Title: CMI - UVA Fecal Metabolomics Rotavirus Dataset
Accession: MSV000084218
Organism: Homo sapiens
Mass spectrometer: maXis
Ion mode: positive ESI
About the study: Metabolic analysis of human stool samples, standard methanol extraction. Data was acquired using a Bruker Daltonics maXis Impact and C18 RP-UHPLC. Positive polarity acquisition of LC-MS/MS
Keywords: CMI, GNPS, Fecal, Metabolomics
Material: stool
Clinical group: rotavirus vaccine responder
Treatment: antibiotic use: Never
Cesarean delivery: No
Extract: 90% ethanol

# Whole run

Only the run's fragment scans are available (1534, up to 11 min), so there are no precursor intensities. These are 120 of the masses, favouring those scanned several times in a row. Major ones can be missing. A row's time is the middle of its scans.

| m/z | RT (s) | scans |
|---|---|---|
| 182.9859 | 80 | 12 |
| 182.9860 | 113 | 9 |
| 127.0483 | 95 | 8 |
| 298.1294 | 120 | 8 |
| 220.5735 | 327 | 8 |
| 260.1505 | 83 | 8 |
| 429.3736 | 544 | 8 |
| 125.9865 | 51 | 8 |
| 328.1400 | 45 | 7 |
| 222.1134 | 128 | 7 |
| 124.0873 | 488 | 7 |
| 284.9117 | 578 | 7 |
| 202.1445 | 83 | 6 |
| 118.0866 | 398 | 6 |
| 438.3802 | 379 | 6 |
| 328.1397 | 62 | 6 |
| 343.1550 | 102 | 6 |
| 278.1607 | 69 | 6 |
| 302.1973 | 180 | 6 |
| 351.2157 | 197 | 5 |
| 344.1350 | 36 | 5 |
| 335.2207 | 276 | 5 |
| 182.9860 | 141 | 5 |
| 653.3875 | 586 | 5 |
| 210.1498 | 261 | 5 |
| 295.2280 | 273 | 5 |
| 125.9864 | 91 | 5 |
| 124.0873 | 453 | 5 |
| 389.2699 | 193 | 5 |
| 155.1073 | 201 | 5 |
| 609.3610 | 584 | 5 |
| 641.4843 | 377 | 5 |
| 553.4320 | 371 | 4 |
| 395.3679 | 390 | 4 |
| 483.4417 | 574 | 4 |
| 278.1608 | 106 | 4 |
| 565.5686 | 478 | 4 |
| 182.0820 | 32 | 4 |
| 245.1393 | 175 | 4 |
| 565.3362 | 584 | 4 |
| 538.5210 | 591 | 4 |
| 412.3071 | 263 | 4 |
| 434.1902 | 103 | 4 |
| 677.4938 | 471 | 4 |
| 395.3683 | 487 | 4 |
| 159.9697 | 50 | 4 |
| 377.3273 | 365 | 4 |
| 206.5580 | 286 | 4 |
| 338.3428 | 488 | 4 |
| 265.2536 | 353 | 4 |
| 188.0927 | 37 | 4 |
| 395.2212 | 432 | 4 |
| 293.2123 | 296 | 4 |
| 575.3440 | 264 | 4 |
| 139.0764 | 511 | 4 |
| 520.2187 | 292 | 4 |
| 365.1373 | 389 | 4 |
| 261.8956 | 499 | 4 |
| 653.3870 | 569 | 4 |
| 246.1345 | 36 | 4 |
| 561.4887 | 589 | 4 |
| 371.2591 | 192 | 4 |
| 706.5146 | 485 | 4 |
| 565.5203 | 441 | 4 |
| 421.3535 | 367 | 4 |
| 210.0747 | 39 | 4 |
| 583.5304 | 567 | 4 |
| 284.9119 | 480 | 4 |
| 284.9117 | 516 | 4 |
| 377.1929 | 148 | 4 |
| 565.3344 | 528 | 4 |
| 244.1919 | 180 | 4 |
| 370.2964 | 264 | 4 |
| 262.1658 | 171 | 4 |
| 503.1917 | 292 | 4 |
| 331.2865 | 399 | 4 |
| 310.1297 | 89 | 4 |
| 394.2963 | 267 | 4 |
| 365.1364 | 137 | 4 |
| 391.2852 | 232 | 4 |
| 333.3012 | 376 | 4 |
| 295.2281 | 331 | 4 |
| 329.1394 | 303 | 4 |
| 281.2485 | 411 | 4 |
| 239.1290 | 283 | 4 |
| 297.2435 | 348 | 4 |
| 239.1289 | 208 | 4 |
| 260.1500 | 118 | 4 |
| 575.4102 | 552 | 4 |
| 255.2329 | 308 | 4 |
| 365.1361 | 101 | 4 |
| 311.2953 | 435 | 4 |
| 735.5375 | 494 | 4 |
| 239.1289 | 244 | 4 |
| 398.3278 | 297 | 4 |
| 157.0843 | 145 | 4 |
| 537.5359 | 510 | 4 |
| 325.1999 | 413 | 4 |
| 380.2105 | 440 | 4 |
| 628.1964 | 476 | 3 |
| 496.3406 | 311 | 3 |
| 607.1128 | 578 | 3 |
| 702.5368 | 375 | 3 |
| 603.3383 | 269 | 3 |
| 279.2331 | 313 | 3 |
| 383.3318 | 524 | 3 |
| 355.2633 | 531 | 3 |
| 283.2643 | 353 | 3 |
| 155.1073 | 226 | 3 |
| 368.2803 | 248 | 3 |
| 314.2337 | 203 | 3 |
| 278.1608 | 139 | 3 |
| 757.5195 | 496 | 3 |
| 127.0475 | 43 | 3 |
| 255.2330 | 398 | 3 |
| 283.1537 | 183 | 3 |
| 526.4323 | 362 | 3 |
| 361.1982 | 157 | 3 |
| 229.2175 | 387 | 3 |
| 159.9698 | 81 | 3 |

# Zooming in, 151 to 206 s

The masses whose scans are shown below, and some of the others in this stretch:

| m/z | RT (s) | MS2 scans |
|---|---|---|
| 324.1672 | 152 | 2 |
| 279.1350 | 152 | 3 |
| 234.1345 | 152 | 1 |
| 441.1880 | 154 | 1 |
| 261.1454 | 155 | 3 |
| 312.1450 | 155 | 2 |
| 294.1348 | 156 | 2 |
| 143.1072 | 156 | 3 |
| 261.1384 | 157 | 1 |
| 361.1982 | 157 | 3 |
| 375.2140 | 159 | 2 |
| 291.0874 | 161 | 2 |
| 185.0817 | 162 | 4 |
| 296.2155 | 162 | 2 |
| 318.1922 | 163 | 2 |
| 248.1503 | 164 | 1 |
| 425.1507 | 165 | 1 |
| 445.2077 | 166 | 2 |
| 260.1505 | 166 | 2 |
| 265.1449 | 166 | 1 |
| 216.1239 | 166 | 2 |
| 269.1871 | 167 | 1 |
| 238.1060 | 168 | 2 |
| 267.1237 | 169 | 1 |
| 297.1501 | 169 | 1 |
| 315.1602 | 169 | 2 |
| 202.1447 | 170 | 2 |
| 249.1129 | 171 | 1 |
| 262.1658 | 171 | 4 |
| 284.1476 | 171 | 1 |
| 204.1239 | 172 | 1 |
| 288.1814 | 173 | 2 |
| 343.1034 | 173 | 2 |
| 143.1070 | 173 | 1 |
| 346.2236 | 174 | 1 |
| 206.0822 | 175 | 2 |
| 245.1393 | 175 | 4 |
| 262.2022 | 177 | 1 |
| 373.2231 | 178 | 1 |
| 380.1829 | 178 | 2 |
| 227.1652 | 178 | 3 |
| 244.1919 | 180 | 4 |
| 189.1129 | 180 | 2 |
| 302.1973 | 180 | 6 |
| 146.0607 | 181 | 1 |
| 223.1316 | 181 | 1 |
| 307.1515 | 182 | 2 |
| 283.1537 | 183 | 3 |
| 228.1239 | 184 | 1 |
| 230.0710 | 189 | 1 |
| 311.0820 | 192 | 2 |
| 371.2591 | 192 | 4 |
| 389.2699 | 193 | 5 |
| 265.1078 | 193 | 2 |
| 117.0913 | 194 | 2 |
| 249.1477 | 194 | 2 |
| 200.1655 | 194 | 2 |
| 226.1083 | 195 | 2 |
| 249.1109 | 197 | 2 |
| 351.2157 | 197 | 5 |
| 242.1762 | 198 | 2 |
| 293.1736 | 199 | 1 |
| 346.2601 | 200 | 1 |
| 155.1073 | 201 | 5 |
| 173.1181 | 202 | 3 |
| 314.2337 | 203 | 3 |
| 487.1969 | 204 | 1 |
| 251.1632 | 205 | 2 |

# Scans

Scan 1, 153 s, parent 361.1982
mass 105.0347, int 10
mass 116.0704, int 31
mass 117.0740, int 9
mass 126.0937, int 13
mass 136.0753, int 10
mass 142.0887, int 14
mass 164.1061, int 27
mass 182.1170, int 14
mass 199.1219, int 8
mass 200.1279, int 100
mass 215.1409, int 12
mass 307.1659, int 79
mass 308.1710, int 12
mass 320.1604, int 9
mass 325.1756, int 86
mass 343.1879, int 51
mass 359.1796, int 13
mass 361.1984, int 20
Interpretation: Best ion formula, uncertain: C16H29N2O7+.
Assigned peaks:
361.1984 C16H29N2O7+ precursor
343.1879 C16H27N2O6+ (H2O lost)
325.1756 C16H25N2O5+ (2 H2O lost)
307.1659 C16H23N2O4+ (3 H2O lost)
200.1279 C10H18NO3+ (C6H11NO4 lost)
136.0753 C8H10NO+
116.0704 C5H10NO2+
105.0347 C7H5O+

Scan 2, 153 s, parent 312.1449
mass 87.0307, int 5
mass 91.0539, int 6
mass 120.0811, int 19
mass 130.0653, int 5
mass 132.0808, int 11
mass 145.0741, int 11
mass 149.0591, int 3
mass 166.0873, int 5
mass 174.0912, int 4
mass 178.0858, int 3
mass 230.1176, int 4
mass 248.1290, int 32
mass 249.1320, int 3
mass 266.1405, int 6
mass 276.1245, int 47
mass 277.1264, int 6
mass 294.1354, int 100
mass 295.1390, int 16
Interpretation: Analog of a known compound (O=CC(NC(Cc1ccccc1)C(=O)O)C(O)C(O)C(O)CO); mass difference -15.9949, -O. 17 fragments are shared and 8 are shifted. That gives C15H21NO6 ([M+H]+). The formula is firmer than the structure.
Assigned peaks:
294.1354 C15H20NO5+ (H2O lost)
276.1245 C15H18NO4+ (2 H2O lost)
266.1405 C14H20NO4+ (CH2O2 lost)
248.1290 C14H18NO3+ (CH2O2 + H2O lost)
230.1176 C14H16NO2+
178.0858 C10H12NO2+ (C5H10O4 lost)
174.0912 C11H12NO+ (C4H10O5 lost)
166.0873 C9H12NO2+ (C6H10O4 lost)
132.0808 C9H10N+ (C6H12O6 lost)
130.0653 C9H8N+ (C6H14O6 lost)
120.0811 C8H10N+ (C7H12O6 lost)
91.0539 C7H7+

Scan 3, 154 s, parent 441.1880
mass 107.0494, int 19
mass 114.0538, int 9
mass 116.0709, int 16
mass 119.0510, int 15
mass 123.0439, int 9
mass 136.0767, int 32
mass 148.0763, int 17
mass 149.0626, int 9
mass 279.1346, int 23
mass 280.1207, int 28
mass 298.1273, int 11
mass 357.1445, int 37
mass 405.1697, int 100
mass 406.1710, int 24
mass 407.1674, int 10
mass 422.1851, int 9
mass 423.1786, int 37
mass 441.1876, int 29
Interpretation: Best ion formula, uncertain: C20H29N2O9+.
Assigned peaks:
441.1876 C20H29N2O9+ precursor
423.1786 C20H27N2O8+ (H2O lost)
357.1445 C19H21N2O5+
280.1207 C17H16N2O2+•
279.1346 C14H19N2O4+ (C6H10O5 lost)
148.0763 C9H10NO+
136.0767 C8H10NO+
123.0439 C7H7O2+
116.0709 C5H10NO2+
107.0494 C7H7O+

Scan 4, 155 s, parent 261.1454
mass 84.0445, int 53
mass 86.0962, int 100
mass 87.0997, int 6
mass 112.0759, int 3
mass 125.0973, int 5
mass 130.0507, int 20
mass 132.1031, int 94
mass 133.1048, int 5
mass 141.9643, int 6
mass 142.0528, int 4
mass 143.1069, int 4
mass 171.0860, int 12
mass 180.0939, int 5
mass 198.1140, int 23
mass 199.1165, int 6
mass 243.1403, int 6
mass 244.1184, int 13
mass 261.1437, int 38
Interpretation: Tentatively gamma-Glutamylleucine, CC(C)CC(NC(=O)CCC(N)C(=O)O)C(=O)O or a related isomer (C11H20N2O5, [M+H]+). Class: Carboxylic acids and derivatives.
Assigned peaks:
261.1437 C11H21N2O5+ precursor
244.1184 C11H18NO5+ (NH3 lost)
132.1031 C6H14NO2+ (C5H7NO3 lost)
130.0507 C5H8NO3+ (C6H13NO2 lost)
125.0973 C8H13O+ (C3H8N2O4 lost)
86.0962 C5H12N+ (C6H9NO5 lost)
84.0445 C4H6NO+ (C7H15NO4 lost)

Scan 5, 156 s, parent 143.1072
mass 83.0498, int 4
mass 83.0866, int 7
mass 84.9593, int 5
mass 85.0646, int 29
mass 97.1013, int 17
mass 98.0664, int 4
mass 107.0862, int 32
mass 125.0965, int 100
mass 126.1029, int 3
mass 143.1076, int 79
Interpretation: C8H15O2+; most likely C8H14O2 as [M+H]+. No structure assigned.
Assigned peaks:
143.1076 C8H15O2+ precursor
125.0965 C8H13O+ (H2O lost)
107.0862 C8H11+ (2 H2O lost)
97.1013 C7H13+ (CH2O2 lost)
85.0646 C5H9O+ (C3H6O lost)
83.0866 C6H11+ (C2H4O2 lost)
83.0498 C5H7O+ (C3H8O lost)

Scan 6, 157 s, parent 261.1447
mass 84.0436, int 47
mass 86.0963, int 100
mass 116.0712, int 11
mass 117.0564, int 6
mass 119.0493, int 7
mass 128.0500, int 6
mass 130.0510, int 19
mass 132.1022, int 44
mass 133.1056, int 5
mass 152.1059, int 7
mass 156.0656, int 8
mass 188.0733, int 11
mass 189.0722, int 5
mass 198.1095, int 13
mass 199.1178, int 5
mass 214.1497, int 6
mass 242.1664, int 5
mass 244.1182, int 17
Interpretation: Tentatively gamma-Glutamylleucine, CC(C)CC(NC(=O)CCC(N)C(=O)O)C(=O)O or a related isomer (C11H20N2O5, [M+H]+). Class: Carboxylic acids and derivatives.
Assigned peaks:
244.1182 C11H18NO5+ (NH3 lost)
156.0656 C7H10NO3+ (C4H11NO2 lost)
132.1022 C6H14NO2+ (C5H7NO3 lost)
130.0510 C5H8NO3+ (C6H13NO2 lost)
128.0500 C9H6N+
119.0493 C8H7O+
116.0712 C5H10NO2+ (C6H11NO3 lost)
86.0963 C5H12N+ (C6H9NO5 lost)
84.0436 C4H6NO+ (C7H15NO4 lost)
Chance of each structure for C11H20N2O5 [M+H]+:
gamma-Glutamylleucine, CC(C)CC(NC(=O)CCC(N)C(=O)O)C(=O)O, p=0.42
gamma-Glu-Ile, CCC(C)C(NC(=O)CCC(N)C(=O)O)C(=O)O, p=0.21
Glu-Leu, CC(C)CC(NC(=O)C(N)CCC(=O)O)C(=O)O, p=0.05
2-[[(4S)-4-amino-4-carboxybutanoyl]amino]hexanoic acid, CCCCC(NC(=O)CCC(N)C(=O)O)C(=O)O, p=0.05
something else, p=0.27

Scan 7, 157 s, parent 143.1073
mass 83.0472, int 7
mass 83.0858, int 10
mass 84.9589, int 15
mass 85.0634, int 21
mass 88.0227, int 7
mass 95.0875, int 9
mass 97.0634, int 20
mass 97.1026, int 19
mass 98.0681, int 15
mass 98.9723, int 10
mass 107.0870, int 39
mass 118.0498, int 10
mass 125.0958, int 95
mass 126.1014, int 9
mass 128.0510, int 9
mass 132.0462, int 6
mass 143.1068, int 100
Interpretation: The ion is C8H15O2+. This scan alone may not settle the call.

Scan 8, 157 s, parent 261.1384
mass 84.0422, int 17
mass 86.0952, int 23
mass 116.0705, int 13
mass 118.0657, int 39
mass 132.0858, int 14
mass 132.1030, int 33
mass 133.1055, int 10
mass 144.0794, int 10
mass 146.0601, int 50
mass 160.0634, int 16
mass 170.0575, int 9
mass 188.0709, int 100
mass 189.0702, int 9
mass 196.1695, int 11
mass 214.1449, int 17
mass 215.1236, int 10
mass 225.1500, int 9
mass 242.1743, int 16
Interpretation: Low-mass fragments fit 132.1030 C6H14NO2+, 118.0657 C8H8N+, 116.0705 C5H10NO2+.

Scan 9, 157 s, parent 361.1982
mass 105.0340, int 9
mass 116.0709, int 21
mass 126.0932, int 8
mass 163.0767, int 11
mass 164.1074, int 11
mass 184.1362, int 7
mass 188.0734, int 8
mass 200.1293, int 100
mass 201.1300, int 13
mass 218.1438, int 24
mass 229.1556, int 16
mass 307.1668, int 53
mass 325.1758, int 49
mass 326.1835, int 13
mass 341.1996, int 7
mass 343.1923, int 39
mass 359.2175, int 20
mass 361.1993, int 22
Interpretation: C16H29N2O7+; most likely C16H28N2O7 as [M+H]+. No structure assigned.
Assigned peaks:
361.1993 C16H29N2O7+ precursor
326.1835 C16H26N2O5+•
325.1758 C16H25N2O5+ (2 H2O lost)
307.1668 C16H23N2O4+ (3 H2O lost)
229.1556 C11H21N2O3+ (C5H8O4 lost)
200.1293 C10H18NO3+ (C6H11NO4 lost)
164.1074 C10H14NO+ (C6H15NO6 lost)
163.0767 C10H11O2+
116.0709 C5H10NO2+
105.0340 C7H5O+

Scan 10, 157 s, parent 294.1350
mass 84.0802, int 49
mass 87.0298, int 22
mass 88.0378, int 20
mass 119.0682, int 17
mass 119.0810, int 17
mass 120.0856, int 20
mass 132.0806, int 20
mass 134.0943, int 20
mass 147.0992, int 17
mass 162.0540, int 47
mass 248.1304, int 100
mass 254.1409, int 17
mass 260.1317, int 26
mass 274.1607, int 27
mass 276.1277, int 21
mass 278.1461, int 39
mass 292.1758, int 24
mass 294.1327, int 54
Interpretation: Elutes with scan 2, and together they fit one molecule, C15H21NO6, as [M+H]+ there and [M+H-H2O]+ here. The ion is then C15H20NO5+.

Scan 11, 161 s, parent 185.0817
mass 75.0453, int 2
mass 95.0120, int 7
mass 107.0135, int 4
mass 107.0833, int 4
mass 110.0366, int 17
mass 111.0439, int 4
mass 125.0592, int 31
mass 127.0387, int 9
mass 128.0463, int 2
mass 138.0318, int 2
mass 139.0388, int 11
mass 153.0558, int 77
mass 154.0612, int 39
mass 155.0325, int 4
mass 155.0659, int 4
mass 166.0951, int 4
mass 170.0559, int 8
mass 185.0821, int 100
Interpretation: Tentatively 3,4,5-Trimethoxyphenol, COc1cc(O)cc(OC)c1OC (C9H12O4, [M+H]+). This scan alone may not settle the call.
Assigned peaks:
185.0821 C9H13O4+ precursor
153.0558 C8H9O3+ (CH4O lost)
139.0388 C7H7O3+ (C2H6O lost)
127.0387 C6H7O3+ (C3H6O lost)
125.0592 C7H9O2+ (C2H4O2 lost)
111.0439 C6H7O2+ (C3H6O2 lost)
110.0366 C6H6O2+•
Chance of each structure for C9H12O4 [M+H]+:
3,4,5-Trimethoxyphenol, COc1cc(O)cc(OC)c1OC, p=0.53
2,4,5-trimethoxyphenol, COc1cc(OC)c(OC)cc1O, p=0.06
something else, p=0.41

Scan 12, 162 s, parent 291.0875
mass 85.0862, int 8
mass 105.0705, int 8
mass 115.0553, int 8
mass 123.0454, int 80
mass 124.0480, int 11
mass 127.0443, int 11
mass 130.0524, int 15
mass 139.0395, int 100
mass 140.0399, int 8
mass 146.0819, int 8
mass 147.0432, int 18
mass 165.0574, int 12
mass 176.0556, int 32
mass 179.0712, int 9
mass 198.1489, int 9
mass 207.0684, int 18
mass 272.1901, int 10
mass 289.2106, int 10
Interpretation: Tentatively epicatechin, Oc1cc(O)c2c(c1)OC(c1ccc(O)c(O)c1)C(O)C2 (C15H14O6, [M+H]+).

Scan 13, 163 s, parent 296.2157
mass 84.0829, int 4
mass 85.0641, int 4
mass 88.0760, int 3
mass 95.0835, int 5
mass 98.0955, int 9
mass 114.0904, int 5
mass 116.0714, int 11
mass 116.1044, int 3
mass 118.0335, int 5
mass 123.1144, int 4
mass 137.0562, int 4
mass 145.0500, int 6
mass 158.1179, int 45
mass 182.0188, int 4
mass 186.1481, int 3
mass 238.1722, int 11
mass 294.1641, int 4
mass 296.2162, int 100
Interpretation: Low-mass fragments fit 88.0760 C4H10NO+.

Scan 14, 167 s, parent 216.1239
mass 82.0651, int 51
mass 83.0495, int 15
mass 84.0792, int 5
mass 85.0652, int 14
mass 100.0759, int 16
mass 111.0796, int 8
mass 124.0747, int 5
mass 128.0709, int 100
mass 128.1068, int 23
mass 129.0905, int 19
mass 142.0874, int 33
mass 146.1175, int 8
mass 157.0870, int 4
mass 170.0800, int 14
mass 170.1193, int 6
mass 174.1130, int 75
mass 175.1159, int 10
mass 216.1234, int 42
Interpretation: The ion is C10H18NO4+.
Assigned peaks:
216.1234 C10H18NO4+ precursor
174.1130 C8H16NO3+ (C2H2O lost)
157.0870 C8H13O3+ (C2H5NO lost)
146.1175 C7H16NO2+ (C3H2O2 lost)
142.0874 C7H12NO2+ (C3H6O2 lost)
129.0905 C7H13O2+ (C3H5NO2 lost)
128.1068 C7H14NO+ (C3H4O3 lost)
128.0709 C6H10NO2+ (C4H8O2 lost)
100.0759 C5H10NO+ (C5H8O3 lost)
85.0652 C5H9O+ (C5H9NO3 lost)
83.0495 C5H7O+ (C5H11NO3 lost)
82.0651 C5H8N+ (C5H10O4 lost)

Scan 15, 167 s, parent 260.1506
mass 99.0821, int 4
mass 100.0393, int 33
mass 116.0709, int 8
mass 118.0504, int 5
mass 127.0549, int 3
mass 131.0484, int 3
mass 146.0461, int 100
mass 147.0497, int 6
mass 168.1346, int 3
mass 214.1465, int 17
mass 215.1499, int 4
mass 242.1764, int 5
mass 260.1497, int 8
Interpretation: C12H22NO5+; most likely C12H21NO5 as [M+H]+. No structure assigned. Class: Carboxylic acids and derivatives. This scan alone may not settle the call.
Assigned peaks:
260.1497 C12H22NO5+ precursor
146.0461 C5H8NO4+ (C7H14O lost)
118.0504 C4H8NO3+ (C8H14O2 lost)
116.0709 C5H10NO2+ (C7H12O3 lost)
100.0393 C4H6NO2+ (C8H16O3 lost)

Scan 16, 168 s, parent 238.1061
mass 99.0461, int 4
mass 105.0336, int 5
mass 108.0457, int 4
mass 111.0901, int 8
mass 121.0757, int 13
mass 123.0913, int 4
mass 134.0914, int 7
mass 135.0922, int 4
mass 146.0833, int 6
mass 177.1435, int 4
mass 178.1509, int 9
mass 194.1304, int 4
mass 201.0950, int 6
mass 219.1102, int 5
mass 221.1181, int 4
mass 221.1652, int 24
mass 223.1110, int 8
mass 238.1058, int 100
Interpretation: The ion is C10H17NNaO4+. Another ion of the same compound would help confirm this.

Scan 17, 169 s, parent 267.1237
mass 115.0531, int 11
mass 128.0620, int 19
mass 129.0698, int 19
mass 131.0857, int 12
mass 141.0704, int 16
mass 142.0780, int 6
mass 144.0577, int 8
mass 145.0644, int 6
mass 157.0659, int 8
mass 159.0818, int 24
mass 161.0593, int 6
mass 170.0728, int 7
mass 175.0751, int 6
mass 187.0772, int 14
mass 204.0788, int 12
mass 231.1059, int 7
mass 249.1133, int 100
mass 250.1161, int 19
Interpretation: C14H19O5+; most likely C14H18O5 as [M+H]+. No structure assigned.
Assigned peaks:
249.1133 C14H17O4+ (H2O lost)
204.0788 C12H12O3+•
175.0751 C11H11O2+ (C3H8O3 lost)
161.0593 C10H9O2+ (C4H10O3 lost)
159.0818 C11H11O+ (C3H8O4 lost)
157.0659 C11H9O+
145.0644 C10H9O+ (C4H10O4 lost)
141.0704 C11H9+
131.0857 C10H11+ (C4H8O5 lost)
129.0698 C10H9+ (C4H10O5 lost)
128.0620 C10H8+•

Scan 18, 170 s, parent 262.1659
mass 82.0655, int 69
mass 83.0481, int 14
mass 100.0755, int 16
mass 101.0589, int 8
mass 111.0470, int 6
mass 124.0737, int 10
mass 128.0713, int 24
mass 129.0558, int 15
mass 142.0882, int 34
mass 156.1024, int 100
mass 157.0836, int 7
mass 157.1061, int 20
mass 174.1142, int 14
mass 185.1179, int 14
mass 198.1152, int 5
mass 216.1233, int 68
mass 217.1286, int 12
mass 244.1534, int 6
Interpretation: Best ion formula, uncertain: C12H24NO5+. This scan alone may not settle the call.
Assigned peaks:
216.1233 C10H18NO4+ (C2H6O lost)
185.1179 C10H17O3+ (C2H7NO2 lost)
156.1024 C8H14NO2+ (C4H10O3 lost)
129.0558 C6H9O3+ (C6H15NO2 lost)
128.0713 C6H10NO2+ (C6H14O3 lost)
100.0755 C5H10NO+ (C7H14O4 lost)
82.0655 C5H8N+ (C7H16O5 lost)

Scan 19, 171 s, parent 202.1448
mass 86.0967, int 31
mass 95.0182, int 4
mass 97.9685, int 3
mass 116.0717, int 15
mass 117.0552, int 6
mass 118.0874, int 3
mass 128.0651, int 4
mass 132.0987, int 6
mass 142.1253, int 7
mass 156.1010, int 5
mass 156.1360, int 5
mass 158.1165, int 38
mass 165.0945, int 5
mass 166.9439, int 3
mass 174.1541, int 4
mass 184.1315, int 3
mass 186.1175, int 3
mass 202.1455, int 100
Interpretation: C10H20NO3+; most likely C10H19NO3 as [M+H]+. No structure assigned.

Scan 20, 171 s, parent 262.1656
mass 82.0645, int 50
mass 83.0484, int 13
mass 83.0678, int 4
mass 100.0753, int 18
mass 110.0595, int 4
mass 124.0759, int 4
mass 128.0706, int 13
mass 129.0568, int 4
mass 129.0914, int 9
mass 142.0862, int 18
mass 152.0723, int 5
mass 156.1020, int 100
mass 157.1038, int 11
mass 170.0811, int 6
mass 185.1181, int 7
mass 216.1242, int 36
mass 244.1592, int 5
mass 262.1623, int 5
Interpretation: C12H24NO5+; most likely C12H23NO5 as [M+H]+. No structure assigned. Class: Carboxylic acids and derivatives.
Assigned peaks:
216.1242 C10H18NO4+ (C2H6O lost)
185.1181 C10H17O3+ (C2H7NO2 lost)
156.1020 C8H14NO2+ (C4H10O3 lost)
142.0862 C7H12NO2+ (C5H12O3 lost)
129.0914 C7H13O2+ (C5H11NO3 lost)
128.0706 C6H10NO2+ (C6H14O3 lost)
110.0595 C6H8NO+
100.0753 C5H10NO+ (C7H14O4 lost)
82.0645 C5H8N+ (C7H16O5 lost)

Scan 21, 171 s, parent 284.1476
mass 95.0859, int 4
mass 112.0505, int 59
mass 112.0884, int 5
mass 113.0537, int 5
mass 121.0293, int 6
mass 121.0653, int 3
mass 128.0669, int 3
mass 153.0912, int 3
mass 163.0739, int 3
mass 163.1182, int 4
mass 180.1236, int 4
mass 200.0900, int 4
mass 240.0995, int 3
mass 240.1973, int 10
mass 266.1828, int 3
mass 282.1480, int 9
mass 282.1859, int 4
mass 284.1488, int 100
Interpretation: Comes out with scan 20, and together they fit one molecule, C12H23NO5, as [M+H]+ there and [M+Na]+ here. That would make the ion C12H23NNaO5+.
Assigned peaks:
284.1488 C12H23NNaO5+ precursor
200.0900 C7H15NNaO4+ (C5H8O lost)
180.1236 C7H18NO4+ (C5H5NaO lost)
163.0739 C8H12NaO2+ (C4H11NO3 lost)
153.0912 C9H13O2+
121.0653 C8H9O+
121.0293 C7H5O2+
95.0859 C7H11+ (C5H12NNaO5 lost)

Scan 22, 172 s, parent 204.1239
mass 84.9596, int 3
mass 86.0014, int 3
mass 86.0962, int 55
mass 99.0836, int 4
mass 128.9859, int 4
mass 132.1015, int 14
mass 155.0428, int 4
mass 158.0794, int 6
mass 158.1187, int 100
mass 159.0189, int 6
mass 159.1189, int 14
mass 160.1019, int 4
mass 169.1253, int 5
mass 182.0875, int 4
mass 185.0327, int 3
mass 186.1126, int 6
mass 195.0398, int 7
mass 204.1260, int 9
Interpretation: The ion is C9H18NO4+. Class: Carboxylic acids and derivatives.
Assigned peaks:
204.1260 C9H18NO4+ precursor
186.1126 C9H16NO3+ (H2O lost)
158.1187 C8H16NO2+ (CH2O2 lost)
132.1015 C6H14NO2+ (C3H4O2 lost)
86.0962 C5H12N+ (C4H6O4 lost)

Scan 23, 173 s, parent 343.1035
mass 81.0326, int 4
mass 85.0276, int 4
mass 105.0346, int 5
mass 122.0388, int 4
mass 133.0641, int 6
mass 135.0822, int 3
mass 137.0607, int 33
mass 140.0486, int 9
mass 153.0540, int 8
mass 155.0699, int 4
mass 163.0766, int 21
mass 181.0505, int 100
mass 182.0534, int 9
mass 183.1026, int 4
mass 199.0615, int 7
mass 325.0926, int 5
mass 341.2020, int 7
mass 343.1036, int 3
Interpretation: Tentatively COc1cc(C(=O)OCC2OC(O)C(O)C(O)C2O)cc(OC)c1O or a related isomer (C15H20O10, [M+H-H2O]+).
Assigned peaks:
343.1036 C15H19O9+ precursor
325.0926 C15H17O8+ (H2O lost)
199.0615 C9H11O5+ (C6H8O4 lost)
181.0505 C9H9O4+ (C6H10O5 lost)
163.0766 C10H11O2+ (C5H8O7 lost)
137.0607 C8H9O2+
105.0346 C7H5O+
Chance of each structure for C15H20O10 [M+H-H2O]+:
COc1cc(C(=O)OCC2OC(O)C(O)C(O)C2O)cc(OC)c1O, p=0.31
Benzoic acid + 1O, 2MeO, O-Hex, COc1cc(C(=O)OC2OC(CO)C(O)C(O)C2O)cc(OC)c1O, p=0.09
Glucosyringic acid, COc1cc(C(=O)O)cc(OC)c1OC1OC(CO)C(O)C(O)C1O, p=0.07
COc1cc(C(=O)OC2C(O)OC(CO)C(O)C2O)cc(OC)c1O, p=0.03
something else, p=0.50

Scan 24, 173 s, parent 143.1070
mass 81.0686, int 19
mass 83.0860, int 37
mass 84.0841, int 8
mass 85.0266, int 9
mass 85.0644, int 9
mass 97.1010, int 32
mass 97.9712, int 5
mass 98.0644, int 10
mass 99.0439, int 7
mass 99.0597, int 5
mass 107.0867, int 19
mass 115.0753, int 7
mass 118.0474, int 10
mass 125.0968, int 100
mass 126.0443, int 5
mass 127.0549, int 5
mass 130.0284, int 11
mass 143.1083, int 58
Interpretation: The ion is C8H15O2+. This scan alone may not settle the call.
Assigned peaks:
143.1083 C8H15O2+ precursor
125.0968 C8H13O+ (H2O lost)
115.0753 C6H11O2+ (C2H4 lost)
107.0867 C8H11+ (2 H2O lost)
99.0439 C5H7O2+ (C3H8 lost)
97.1010 C7H13+ (CH2O2 lost)
85.0644 C5H9O+ (C3H6O lost)
83.0860 C6H11+ (C2H4O2 lost)
Chance of each structure for C8H14O2 [M+H]+:
CCCC1CCCC(=O)O1, p=0.19
gamma-Octanolactone, CCCCC1CCC(=O)O1, p=0.06
4-butyloxolan-2-one, CCCCC1COC(=O)C1, p=0.04
something else, p=0.71

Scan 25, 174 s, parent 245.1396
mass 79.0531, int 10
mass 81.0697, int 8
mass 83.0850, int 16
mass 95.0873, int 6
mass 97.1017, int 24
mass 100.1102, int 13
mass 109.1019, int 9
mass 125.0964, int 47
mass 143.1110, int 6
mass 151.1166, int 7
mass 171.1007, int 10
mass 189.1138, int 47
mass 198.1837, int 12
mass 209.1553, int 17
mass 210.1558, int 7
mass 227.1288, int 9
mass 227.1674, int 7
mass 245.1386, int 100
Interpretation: Best ion formula, uncertain: C12H21O5+.

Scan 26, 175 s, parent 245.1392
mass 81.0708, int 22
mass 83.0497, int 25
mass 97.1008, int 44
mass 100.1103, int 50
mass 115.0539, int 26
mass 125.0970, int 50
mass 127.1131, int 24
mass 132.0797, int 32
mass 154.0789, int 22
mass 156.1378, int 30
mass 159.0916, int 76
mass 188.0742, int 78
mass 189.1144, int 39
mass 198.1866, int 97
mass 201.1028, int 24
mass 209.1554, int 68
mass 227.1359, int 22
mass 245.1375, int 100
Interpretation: The ion is C12H21O5+. This scan alone may not settle the call. Some main peaks are unassigned, so the spectrum may be mixed.

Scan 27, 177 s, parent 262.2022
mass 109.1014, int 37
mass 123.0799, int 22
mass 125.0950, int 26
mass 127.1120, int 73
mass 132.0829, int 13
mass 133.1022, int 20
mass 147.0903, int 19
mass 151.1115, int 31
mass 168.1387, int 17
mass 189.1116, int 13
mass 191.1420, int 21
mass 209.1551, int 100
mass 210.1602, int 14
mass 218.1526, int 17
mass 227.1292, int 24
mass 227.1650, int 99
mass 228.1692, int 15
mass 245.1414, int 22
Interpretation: C13H28NO4+; most likely C13H24O4 as [M+NH4]+. No structure assigned.
Assigned peaks:
227.1650 C13H23O3+ (H2O + NH3 lost)
209.1551 C13H21O2+ (2 H2O + NH3 lost)
168.1387 C10H18NO+
151.1115 C10H15O+
133.1022 C10H13+
127.1120 C8H15O+ (C5H13NO3 lost)
123.0799 C8H11O+
109.1014 C8H13+

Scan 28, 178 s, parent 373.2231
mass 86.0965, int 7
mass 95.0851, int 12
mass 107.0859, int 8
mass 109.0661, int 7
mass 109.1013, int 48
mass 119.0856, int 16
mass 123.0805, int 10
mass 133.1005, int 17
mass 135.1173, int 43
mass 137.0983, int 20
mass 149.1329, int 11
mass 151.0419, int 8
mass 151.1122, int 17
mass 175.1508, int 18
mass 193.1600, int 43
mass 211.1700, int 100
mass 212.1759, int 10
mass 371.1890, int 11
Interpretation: C19H32O7, [M+H]+: CC1=C(CCC(C)OC2OC(CO)C(O)C(O)C2O)C(C)(C)CC(=O)C1 or an isomer (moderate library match). Could also be 3,5,5-Trimethyl-4-[3-(beta-D-glucopyranosyloxy)butyl]-2-cyclohexene-1-one (CC1=CC(=O)CC(C)(C)C1CCC(C)OC1OC(CO)C(O)C(O)C1O).
Assigned peaks:
211.1700 C13H23O2+ (C6H10O5 lost)
193.1600 C13H21O+ (C6H12O6 lost)
151.1122 C10H15O+
149.1329 C11H17+
135.1173 C10H15+
123.0805 C8H11O+
119.0856 C9H11+
109.1013 C8H13+
109.0661 C7H9O+
107.0859 C8H11+
95.0851 C7H11+

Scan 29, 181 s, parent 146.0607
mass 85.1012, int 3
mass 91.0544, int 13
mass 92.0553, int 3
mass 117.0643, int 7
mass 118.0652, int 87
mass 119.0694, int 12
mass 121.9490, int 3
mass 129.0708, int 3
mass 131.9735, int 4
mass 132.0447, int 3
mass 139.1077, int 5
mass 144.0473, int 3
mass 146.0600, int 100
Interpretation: Best ion formula, uncertain: C9H8NO+. May be an in-source fragment.
Assigned peaks:
146.0600 C9H8NO+ precursor
118.0652 C8H8N+ (CO lost)
91.0544 C7H7+ (C2HNO lost)

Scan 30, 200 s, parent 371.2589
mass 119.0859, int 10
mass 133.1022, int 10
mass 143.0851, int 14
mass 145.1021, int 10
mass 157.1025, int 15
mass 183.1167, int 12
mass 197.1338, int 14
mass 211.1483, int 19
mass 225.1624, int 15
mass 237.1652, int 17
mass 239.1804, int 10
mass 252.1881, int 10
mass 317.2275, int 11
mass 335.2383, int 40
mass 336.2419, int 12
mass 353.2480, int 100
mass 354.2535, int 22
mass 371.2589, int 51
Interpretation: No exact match. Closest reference: 3a,4b,7a-trihydroxy-5b-cholanoic acid, CC(CCC(=O)O)C1CCC2C3C(O)CC4C(O)C(O)CCC4(C)C3CCC12C ([M+H-2H2O]+ 373.2737), shifted by -2.0157 (-H2). 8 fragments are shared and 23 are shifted. That gives C24H35O3+. The scaffold is a hypothesis.
Assigned peaks:
371.2589 C24H35O3+ precursor
353.2480 C24H33O2+ (H2O lost)
335.2383 C24H31O+ (2 H2O lost)
317.2275 C24H29+ (3 H2O lost)
252.1881 C19H24+•
239.1804 C18H23+ (C6H12O3 lost)
211.1483 C16H19+ (C8H16O3 lost)
197.1338 C15H17+ (C9H18O3 lost)
183.1167 C14H15+ (C10H20O3 lost)
157.1025 C12H13+
145.1021 C11H13+
143.0851 C11H11+
133.1022 C10H13+
119.0859 C9H11+

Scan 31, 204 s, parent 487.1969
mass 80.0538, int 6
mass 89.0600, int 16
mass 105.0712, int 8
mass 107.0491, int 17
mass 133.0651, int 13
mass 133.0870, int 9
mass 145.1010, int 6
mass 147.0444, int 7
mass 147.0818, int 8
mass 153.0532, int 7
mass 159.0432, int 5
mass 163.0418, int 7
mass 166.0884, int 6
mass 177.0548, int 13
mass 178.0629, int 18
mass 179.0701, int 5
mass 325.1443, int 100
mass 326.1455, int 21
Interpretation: Neutral losses: C6H10O5 to 325.1443. Low-mass fragments fit 145.1010 C11H13+, 133.0870 C6H13O3+, 89.0600 C4H9O2+. Possible markers: 89.0600 (polyethylene glycol unit).

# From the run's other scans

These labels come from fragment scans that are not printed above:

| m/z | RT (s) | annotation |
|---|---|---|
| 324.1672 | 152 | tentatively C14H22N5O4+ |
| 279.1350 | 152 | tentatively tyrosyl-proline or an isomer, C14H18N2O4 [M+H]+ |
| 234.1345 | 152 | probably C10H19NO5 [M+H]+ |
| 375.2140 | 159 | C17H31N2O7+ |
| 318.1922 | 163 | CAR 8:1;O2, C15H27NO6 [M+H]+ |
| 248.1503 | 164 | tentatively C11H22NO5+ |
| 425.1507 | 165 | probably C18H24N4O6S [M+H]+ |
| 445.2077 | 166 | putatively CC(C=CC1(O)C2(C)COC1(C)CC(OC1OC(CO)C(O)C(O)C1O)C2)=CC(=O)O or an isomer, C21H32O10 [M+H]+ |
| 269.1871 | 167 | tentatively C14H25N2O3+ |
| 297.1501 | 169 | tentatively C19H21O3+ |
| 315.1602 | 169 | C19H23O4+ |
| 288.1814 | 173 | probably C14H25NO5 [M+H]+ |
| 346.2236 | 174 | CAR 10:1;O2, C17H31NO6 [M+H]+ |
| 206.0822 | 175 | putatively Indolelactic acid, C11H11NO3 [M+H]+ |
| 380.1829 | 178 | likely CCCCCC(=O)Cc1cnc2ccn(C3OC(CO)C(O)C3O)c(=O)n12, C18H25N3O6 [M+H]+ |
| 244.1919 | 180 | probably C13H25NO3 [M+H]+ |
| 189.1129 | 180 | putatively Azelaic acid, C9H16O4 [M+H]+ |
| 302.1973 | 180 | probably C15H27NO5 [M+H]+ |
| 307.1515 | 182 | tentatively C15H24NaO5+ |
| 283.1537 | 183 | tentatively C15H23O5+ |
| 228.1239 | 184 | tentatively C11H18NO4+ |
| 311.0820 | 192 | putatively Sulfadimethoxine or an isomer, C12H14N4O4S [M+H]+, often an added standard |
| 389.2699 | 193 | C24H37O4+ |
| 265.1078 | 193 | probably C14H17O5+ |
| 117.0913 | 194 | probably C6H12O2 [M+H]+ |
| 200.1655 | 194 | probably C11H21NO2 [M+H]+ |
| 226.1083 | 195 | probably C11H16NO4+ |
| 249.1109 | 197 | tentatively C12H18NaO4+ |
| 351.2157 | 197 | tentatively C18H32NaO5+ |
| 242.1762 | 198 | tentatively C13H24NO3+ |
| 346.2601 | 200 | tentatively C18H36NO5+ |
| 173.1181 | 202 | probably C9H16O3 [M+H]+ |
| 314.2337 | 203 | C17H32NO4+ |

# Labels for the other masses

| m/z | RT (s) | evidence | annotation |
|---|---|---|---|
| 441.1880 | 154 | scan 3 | tentatively C20H29N2O9+ |
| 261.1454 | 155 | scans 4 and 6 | tentatively gamma-Glutamylleucine or an isomer, C11H20N2O5 [M+H]+ |
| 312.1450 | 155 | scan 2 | probably C15H21NO6 [M+H]+ |
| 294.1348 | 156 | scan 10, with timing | probably [M+H-H2O]+ of the molecule that gives 312.1450 (C15H21NO6) |
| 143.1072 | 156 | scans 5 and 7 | probably C8H14O2 [M+H]+ |
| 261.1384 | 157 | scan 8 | not assigned |
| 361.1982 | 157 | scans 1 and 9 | probably C16H28N2O7 [M+H]+ |
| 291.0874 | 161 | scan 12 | tentatively epicatechin, C15H14O6 [M+H]+ |
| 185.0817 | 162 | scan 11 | tentatively 3,4,5-Trimethoxyphenol, C9H12O4 [M+H]+ |
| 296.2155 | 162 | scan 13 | not assigned |
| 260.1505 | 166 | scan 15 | probably C12H21NO5 [M+H]+ |
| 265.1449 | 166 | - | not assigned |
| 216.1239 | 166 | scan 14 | C10H18NO4+ |
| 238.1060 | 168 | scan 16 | probably C10H17NNaO4+ |
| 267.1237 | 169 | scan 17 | probably C14H18O5 [M+H]+ |
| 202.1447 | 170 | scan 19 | probably C10H19NO3 [M+H]+ |
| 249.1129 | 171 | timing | probably [M+H-H2O]+ of the molecule that gives 267.1237 (C14H18O5) |
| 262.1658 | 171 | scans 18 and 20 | probably C12H23NO5 [M+H]+ |
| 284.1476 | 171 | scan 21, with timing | probably [M+Na]+ of the molecule that gives 262.1658 (C12H23NO5) |
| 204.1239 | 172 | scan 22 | C9H18NO4+ |
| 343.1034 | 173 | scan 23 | tentatively COc1cc(C(=O)OCC2OC(O)C(O)C(O)C2O)cc(OC)c1O or an isomer, C15H20O10 [M+H-H2O]+ |
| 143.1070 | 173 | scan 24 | probably C8H15O2+ |
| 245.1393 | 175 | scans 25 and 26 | tentatively C12H21O5+ |
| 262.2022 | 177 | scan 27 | probably C13H24O4 [M+NH4]+ |
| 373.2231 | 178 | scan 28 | tentatively CC1=C(CCC(C)OC2OC(CO)C(O)C(O)C2O)C(C)(C)CC(=O)C1 or an isomer, C19H32O7 [M+H]+ |
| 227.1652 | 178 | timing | probably [M+H-H2O]+ of the molecule that gives 262.2022 (C13H24O4) |
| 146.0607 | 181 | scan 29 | tentatively C9H8NO+ |
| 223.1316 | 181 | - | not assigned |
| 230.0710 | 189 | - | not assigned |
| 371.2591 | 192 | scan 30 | C24H35O3+ |
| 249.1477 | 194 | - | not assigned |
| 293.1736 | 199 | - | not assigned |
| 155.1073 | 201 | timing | probably [M+H-H2O]+ of the molecule that gives 173.1181 (C9H16O3) |
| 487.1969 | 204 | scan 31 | not assigned |
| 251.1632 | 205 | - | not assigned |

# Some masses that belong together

- At 155 s, 2 masses probably come from one molecule, C15H21NO6: 312.1450 [M+H]+ and 294.1348 [M+H-H2O]+.
- At 169 s, 2 masses probably come from one molecule, C14H18O5: 267.1237 [M+H]+ and 249.1129 [M+H-H2O]+.
- At 171 s, 2 masses probably come from one molecule, C12H23NO5: 262.1658 [M+H]+ and 284.1476 [M+Na]+.
- At 177 s, 2 masses probably come from one molecule, C13H24O4: 262.2022 [M+NH4]+ and 227.1652 [M+H-H2O]+.
- At 202 s, 2 masses probably come from one molecule, C9H16O3: 173.1181 [M+H]+ and 155.1073 [M+H-H2O]+.